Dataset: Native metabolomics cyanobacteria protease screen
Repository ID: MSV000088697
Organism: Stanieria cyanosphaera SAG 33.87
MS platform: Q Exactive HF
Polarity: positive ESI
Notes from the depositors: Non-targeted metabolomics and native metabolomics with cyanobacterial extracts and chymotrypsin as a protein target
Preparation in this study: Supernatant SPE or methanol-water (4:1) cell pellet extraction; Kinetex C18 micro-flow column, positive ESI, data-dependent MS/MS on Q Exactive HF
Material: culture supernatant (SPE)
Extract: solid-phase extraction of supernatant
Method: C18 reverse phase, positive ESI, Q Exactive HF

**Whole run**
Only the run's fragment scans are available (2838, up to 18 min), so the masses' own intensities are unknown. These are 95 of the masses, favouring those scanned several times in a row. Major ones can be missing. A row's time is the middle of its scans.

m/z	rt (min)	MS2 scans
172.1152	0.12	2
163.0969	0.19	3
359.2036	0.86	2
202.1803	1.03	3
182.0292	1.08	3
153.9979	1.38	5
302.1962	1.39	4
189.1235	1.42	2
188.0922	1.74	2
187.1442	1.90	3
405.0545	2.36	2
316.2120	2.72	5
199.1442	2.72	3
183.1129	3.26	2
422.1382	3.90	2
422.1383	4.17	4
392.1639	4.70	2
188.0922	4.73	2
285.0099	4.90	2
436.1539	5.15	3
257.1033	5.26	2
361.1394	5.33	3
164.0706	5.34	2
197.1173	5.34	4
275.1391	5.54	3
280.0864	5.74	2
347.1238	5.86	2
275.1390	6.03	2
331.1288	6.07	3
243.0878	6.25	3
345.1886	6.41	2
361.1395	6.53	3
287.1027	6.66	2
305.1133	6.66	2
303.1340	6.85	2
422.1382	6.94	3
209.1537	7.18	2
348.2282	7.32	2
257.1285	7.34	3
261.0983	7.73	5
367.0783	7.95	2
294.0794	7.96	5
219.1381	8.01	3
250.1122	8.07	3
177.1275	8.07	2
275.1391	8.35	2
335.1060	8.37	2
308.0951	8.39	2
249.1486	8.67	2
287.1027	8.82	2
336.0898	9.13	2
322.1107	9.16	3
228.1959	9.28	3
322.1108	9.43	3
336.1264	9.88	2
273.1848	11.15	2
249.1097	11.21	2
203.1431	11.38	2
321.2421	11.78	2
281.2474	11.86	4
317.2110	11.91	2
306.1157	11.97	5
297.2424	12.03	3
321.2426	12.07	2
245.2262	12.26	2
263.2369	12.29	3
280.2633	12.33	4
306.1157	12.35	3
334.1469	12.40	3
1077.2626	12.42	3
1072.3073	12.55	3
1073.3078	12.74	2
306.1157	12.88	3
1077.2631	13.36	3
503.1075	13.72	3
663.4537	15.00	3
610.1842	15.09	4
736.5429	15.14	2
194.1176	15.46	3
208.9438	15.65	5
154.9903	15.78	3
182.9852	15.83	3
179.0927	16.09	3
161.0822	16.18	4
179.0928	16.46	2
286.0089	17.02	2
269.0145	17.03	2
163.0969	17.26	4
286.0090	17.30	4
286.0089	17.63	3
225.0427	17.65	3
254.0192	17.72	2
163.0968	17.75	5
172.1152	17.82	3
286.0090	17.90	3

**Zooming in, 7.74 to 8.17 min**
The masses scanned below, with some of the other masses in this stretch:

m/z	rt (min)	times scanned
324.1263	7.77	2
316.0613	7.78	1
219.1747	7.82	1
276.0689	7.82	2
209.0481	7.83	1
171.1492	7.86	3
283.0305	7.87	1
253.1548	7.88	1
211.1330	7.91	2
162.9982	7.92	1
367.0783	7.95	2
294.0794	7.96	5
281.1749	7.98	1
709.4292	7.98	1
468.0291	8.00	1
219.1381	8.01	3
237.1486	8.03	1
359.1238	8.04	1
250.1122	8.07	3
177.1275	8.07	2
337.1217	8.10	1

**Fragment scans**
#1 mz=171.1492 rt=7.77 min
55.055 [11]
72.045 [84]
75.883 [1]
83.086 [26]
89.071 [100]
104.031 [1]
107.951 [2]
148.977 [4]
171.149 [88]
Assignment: Likely formula C9H18N2O ([M+H]+, ion C9H19N2O+).
Ranked candidates for C9H18N2O [M+H]+: 3-Cyclohexyl-1,1-dimethylurea, CN(C)C(=O)NC1CCCCC1 28%; not listed 72%
Peak assignments: 55.055: C4H7+; 72.045: C3H6NO+ loss of C6H13N; 83.086: C6H11+ loss of C3H8N2O; 89.071: C3H9N2O+ loss of C6H10; 171.149: precursor

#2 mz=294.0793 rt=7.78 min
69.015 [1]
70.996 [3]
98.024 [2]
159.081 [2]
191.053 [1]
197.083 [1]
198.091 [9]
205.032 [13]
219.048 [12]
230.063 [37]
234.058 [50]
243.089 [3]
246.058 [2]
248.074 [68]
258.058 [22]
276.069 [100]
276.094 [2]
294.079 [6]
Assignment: Likely formula C14H15NO4S ([M+H]+, ion C14H16NO4S+).
Peak assignments: 198.091: C13H12NO+ loss of CH4O3S; 205.032: C11H9O2S+ loss of C3H7NO2; 219.048: C12H11O2S+ loss of C2H5NO2; 230.063: C13H12NOS+ loss of CH2O2 + H2O; 234.058: C12H12NO2S+ loss of C2H4O2; 248.074: C13H14NO2S+ loss of CH2O2; 258.058: C14H12NO2S+ loss of 2 H2O; 276.069: C14H14NO3S+ loss of H2O; 294.079: precursor

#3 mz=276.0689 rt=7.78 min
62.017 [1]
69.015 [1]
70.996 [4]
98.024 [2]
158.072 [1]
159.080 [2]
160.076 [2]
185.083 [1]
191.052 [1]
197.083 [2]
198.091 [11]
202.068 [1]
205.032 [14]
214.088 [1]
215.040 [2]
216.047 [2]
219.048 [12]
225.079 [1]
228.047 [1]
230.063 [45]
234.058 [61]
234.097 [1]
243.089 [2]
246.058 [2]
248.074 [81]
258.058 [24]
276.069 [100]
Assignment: The ion is C14H14NO3S+.
Peak assignments: 70.996: C3H3S+; 198.091: C13H12NO+ loss of CH2O2S; 205.032: C11H9O2S+ loss of C3H5NO; 219.048: C12H11O2S+ loss of C2H3NO; 230.063: C13H12NOS+ loss of CH2O2; 234.058: C12H12NO2S+ loss of C2H2O; 248.074: C13H14NO2S+ loss of CO; 258.058: C14H12NO2S+ loss of H2O; 276.069: precursor

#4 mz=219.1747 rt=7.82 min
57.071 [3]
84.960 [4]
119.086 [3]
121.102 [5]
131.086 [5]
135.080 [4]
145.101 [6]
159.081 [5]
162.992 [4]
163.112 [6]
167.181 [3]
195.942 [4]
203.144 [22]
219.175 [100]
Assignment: The ion is C15H23O+.
Peak assignments: 57.071: C4H9+; 119.086: C9H11+; 121.102: C9H13+ loss of C6H10O; 131.086: C10H11+ loss of C5H12O; 135.080: C9H11O+ loss of C6H12; 145.101: C11H13+ loss of C4H10O; 163.112: C11H15O+ loss of C4H8; 203.144: C14H19O+ loss of CH4; 219.175: precursor

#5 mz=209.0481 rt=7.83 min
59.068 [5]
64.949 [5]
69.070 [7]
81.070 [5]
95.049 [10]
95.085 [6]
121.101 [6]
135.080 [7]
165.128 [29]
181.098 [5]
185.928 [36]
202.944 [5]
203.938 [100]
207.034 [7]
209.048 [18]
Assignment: Reads as inorganic or metal-containing ion.

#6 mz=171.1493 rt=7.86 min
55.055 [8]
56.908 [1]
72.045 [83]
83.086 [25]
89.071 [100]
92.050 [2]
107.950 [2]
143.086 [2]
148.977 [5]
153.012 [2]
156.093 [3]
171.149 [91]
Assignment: Likely formula C9H18N2O ([M+H]+, ion C9H19N2O+).
Ranked candidates for C9H18N2O [M+H]+: 3-Cyclohexyl-1,1-dimethylurea, CN(C)C(=O)NC1CCCCC1 28%; not listed 72%
Peak assignments: 55.055: C4H7+; 72.045: C3H6NO+ loss of C6H13N; 83.086: C6H11+ loss of C3H8N2O; 89.071: C3H9N2O+ loss of C6H10; 171.149: precursor

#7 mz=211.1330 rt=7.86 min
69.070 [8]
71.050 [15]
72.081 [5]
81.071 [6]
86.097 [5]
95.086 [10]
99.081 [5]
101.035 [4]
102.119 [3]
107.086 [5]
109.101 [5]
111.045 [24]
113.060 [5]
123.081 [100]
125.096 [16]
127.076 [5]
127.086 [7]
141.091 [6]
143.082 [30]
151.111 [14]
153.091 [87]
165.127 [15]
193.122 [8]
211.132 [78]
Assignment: Likely formula C12H18O3 ([M+H]+, ion C12H19O3+).
Peak assignments: 69.070: C5H9+; 71.050: C4H7O+; 81.071: C6H9+; 95.086: C7H11+; 99.081: C6H11O+; 107.086: C8H11+; 109.101: C8H13+; 111.045: C6H7O2+; 113.060: C6H9O2+ loss of C6H10O; 123.081: C8H11O+ loss of C4H8O2; 125.096: C8H13O+ loss of C4H6O2; 127.076: C7H11O2+ loss of C5H8O; 141.091: C8H13O2+ loss of C4H6O; 151.111: C10H15O+ loss of C2H4O2; 153.091: C9H13O2+ loss of C3H6O; 165.127: C11H17O+ loss of CH2O2; 193.122: C12H17O2+ loss of H2O; 211.132: precursor

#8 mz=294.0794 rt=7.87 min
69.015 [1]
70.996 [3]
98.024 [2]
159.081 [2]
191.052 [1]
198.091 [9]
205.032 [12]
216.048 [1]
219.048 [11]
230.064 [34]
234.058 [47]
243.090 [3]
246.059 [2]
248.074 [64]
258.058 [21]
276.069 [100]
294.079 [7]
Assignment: Likely formula C14H15NO4S ([M+H]+, ion C14H16NO4S+).
Peak assignments: 198.091: C13H12NO+ loss of CH4O3S; 205.032: C11H9O2S+ loss of C3H7NO2; 219.048: C12H11O2S+ loss of C2H5NO2; 230.064: C13H12NOS+ loss of CH2O2 + H2O; 234.058: C12H12NO2S+ loss of C2H4O2; 248.074: C13H14NO2S+ loss of CH2O2; 258.058: C14H12NO2S+ loss of 2 H2O; 276.069: C14H14NO3S+ loss of H2O; 294.079: precursor

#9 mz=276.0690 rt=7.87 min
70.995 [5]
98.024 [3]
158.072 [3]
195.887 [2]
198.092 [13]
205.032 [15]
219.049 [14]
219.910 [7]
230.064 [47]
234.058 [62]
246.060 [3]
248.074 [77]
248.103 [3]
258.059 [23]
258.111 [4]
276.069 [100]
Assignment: The ion is C14H14NO3S+.
Peak assignments: 70.995: C3H3S+; 98.024: C4H4NO2+; 198.092: C13H12NO+ loss of CH2O2S; 205.032: C11H9O2S+ loss of C3H5NO; 219.049: C12H11O2S+ loss of C2H3NO; 230.064: C13H12NOS+ loss of CH2O2; 234.058: C12H12NO2S+ loss of C2H2O; 248.074: C13H14NO2S+ loss of CO; 258.059: C14H12NO2S+ loss of H2O; 276.069: precursor

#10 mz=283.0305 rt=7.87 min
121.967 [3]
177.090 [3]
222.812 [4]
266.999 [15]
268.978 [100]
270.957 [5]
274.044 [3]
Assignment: Reads as inorganic or metal-containing ion.

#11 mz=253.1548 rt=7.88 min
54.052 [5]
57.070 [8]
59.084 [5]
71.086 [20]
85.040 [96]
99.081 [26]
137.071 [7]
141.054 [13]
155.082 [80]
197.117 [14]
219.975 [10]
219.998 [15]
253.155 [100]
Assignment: C13H21N2O3+ fits the precursor's mass; [M+H]+ of C13H20N2O3. Structure not assigned.
Peak assignments: 57.070: C4H9+; 71.086: C5H11+; 85.040: C3H5N2O+; 99.081: C6H11O+; 137.071: C7H9N2O+; 141.054: C7H9O3+; 155.082: C7H11N2O2+ loss of C6H10O; 197.117: C11H17O3+ loss of C2H4N2; 253.155: precursor

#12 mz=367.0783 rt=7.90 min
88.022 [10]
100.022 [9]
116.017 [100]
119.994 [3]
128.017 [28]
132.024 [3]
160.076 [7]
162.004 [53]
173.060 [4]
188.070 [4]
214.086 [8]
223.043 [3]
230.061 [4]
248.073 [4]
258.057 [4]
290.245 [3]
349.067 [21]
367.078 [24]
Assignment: Likely formula C16H18N2O4S2 ([M+H]+, ion C16H19N2O4S2+).
Peak assignments: 88.022: C3H6NS+; 100.022: C4H6NS+; 116.017: C4H6NOS+; 128.017: C5H6NOS+; 160.076: C10H10NO+; 162.004: C5H8NOS2+; 173.060: C11H9O2+; 214.086: C13H12NO2+; 367.078: precursor

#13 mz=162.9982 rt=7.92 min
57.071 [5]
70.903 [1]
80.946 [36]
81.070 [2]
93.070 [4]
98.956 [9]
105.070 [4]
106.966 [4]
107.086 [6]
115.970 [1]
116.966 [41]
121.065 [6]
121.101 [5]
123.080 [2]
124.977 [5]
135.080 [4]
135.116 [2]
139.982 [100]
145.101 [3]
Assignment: Reads as inorganic or metal-containing ion.

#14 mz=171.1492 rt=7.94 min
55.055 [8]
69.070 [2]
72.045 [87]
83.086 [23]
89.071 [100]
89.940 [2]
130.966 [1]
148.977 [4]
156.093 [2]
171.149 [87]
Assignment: Likely formula C9H18N2O ([M+H]+, ion C9H19N2O+).
Ranked candidates for C9H18N2O [M+H]+: 3-Cyclohexyl-1,1-dimethylurea, CN(C)C(=O)NC1CCCCC1 28%; not listed 72%
Peak assignments: 55.055: C4H7+; 72.045: C3H6NO+ loss of C6H13N; 83.086: C6H11+ loss of C3H8N2O; 89.071: C3H9N2O+ loss of C6H10; 171.149: precursor

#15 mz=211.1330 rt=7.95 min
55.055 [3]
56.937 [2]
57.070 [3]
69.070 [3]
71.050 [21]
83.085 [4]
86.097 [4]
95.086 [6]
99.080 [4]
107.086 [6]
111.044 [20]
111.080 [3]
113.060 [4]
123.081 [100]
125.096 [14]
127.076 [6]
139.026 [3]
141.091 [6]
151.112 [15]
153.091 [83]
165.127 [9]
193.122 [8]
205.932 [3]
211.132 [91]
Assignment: The ion is C12H19O3+.
Peak assignments: 71.050: C4H7O+; 95.086: C7H11+; 99.080: C6H11O+; 107.086: C8H11+; 111.044: C6H7O2+; 113.060: C6H9O2+ loss of C6H10O; 123.081: C8H11O+ loss of C4H8O2; 125.096: C8H13O+ loss of C4H6O2; 127.076: C7H11O2+ loss of C5H8O; 141.091: C8H13O2+ loss of C4H6O; 151.112: C10H15O+ loss of C2H4O2; 153.091: C9H13O2+ loss of C3H6O; 165.127: C11H17O+ loss of CH2O2; 193.122: C12H17O2+ loss of H2O; 211.132: precursor

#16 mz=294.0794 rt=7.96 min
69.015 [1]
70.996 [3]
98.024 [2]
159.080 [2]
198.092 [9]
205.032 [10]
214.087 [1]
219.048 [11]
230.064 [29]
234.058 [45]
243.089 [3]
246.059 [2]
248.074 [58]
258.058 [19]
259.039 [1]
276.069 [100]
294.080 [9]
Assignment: Likely formula C14H15NO4S ([M+H]+, ion C14H16NO4S+).
Peak assignments: 198.092: C13H12NO+ loss of CH4O3S; 205.032: C11H9O2S+ loss of C3H7NO2; 219.048: C12H11O2S+ loss of C2H5NO2; 230.064: C13H12NOS+ loss of CH2O2 + H2O; 234.058: C12H12NO2S+ loss of C2H4O2; 248.074: C13H14NO2S+ loss of CH2O2; 258.058: C14H12NO2S+ loss of 2 H2O; 276.069: C14H14NO3S+ loss of H2O; 294.080: precursor

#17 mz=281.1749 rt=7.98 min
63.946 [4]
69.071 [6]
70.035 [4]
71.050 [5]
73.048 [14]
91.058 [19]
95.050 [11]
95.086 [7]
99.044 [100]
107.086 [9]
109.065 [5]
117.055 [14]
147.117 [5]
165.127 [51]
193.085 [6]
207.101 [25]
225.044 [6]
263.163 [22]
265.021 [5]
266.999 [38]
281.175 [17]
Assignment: Likely formula C16H24O4 ([M+H]+, ion C16H25O4+).
Peak assignments: 69.071: C5H9+; 71.050: C4H7O+; 95.050: C6H7O+; 95.086: C7H11+; 99.044: C5H7O2+; 107.086: C8H11+; 109.065: C7H9O+; 117.055: C5H9O3+; 147.117: C11H15+; 165.127: C11H17O+; 207.101: C12H15O3+ loss of C4H10O; 281.175: precursor

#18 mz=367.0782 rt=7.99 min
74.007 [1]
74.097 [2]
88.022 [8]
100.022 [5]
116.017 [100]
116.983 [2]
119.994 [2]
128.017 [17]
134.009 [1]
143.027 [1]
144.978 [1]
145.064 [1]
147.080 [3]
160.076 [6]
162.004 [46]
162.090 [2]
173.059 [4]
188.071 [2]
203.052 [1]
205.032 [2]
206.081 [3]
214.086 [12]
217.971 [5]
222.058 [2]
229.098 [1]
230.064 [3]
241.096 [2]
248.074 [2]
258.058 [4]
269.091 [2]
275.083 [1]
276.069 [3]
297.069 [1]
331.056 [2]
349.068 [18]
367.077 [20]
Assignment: Likely formula C16H18N2O4S2 ([M+H]+, ion C16H19N2O4S2+).
Peak assignments: 88.022: C3H6NS+; 100.022: C4H6NS+; 116.017: C4H6NOS+; 128.017: C5H6NOS+; 160.076: C10H10NO+; 162.004: C5H8NOS2+; 173.059: C11H9O2+; 214.086: C13H12NO2+; 349.068: C16H17N2O3S2+ loss of H2O; 367.077: precursor

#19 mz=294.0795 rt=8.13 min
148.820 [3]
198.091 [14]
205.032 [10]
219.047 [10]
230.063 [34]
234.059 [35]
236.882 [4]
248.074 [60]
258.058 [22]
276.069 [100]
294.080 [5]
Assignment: Likely formula C14H15NO4S ([M+H]+, ion C14H16NO4S+).
Peak assignments: 205.032: C11H9O2S+ loss of C3H7NO2; 219.047: C12H11O2S+ loss of C2H5NO2; 230.063: C13H12NOS+ loss of CH2O2 + H2O; 234.059: C12H12NO2S+ loss of C2H4O2; 248.074: C13H14NO2S+ loss of CH2O2; 258.058: C14H12NO2S+ loss of 2 H2O; 276.069: C14H14NO3S+ loss of H2O; 294.080: precursor

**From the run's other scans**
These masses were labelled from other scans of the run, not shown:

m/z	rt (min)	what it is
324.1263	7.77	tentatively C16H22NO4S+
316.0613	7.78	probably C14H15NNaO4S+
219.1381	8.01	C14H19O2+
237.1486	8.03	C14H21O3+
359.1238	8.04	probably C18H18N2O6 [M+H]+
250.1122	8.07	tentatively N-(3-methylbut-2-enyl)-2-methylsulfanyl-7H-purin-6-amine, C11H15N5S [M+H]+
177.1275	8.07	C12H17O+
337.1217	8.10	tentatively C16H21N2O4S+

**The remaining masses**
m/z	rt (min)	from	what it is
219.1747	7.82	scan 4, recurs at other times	C15H23O+ (perhaps background, or a peak's tail)
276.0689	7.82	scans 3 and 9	C14H14NO3S+
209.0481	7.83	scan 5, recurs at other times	probably an inorganic or metal-containing ion (perhaps background, or a peak's tail)
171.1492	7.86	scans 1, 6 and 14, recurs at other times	probably C9H18N2O [M+H]+ (perhaps background, or a peak's tail)
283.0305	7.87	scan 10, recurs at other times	probably an inorganic or metal-containing ion (perhaps background, or a peak's tail)
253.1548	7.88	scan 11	probably C13H20N2O3 [M+H]+
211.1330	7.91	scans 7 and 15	probably C12H18O3 [M+H]+
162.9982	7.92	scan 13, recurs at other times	probably an inorganic or metal-containing ion (perhaps background, or a peak's tail)
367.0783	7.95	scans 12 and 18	probably C16H18N2O4S2 [M+H]+
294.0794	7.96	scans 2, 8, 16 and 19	probably C14H15NO4S [M+H]+
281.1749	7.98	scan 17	probably C16H24O4 [M+H]+
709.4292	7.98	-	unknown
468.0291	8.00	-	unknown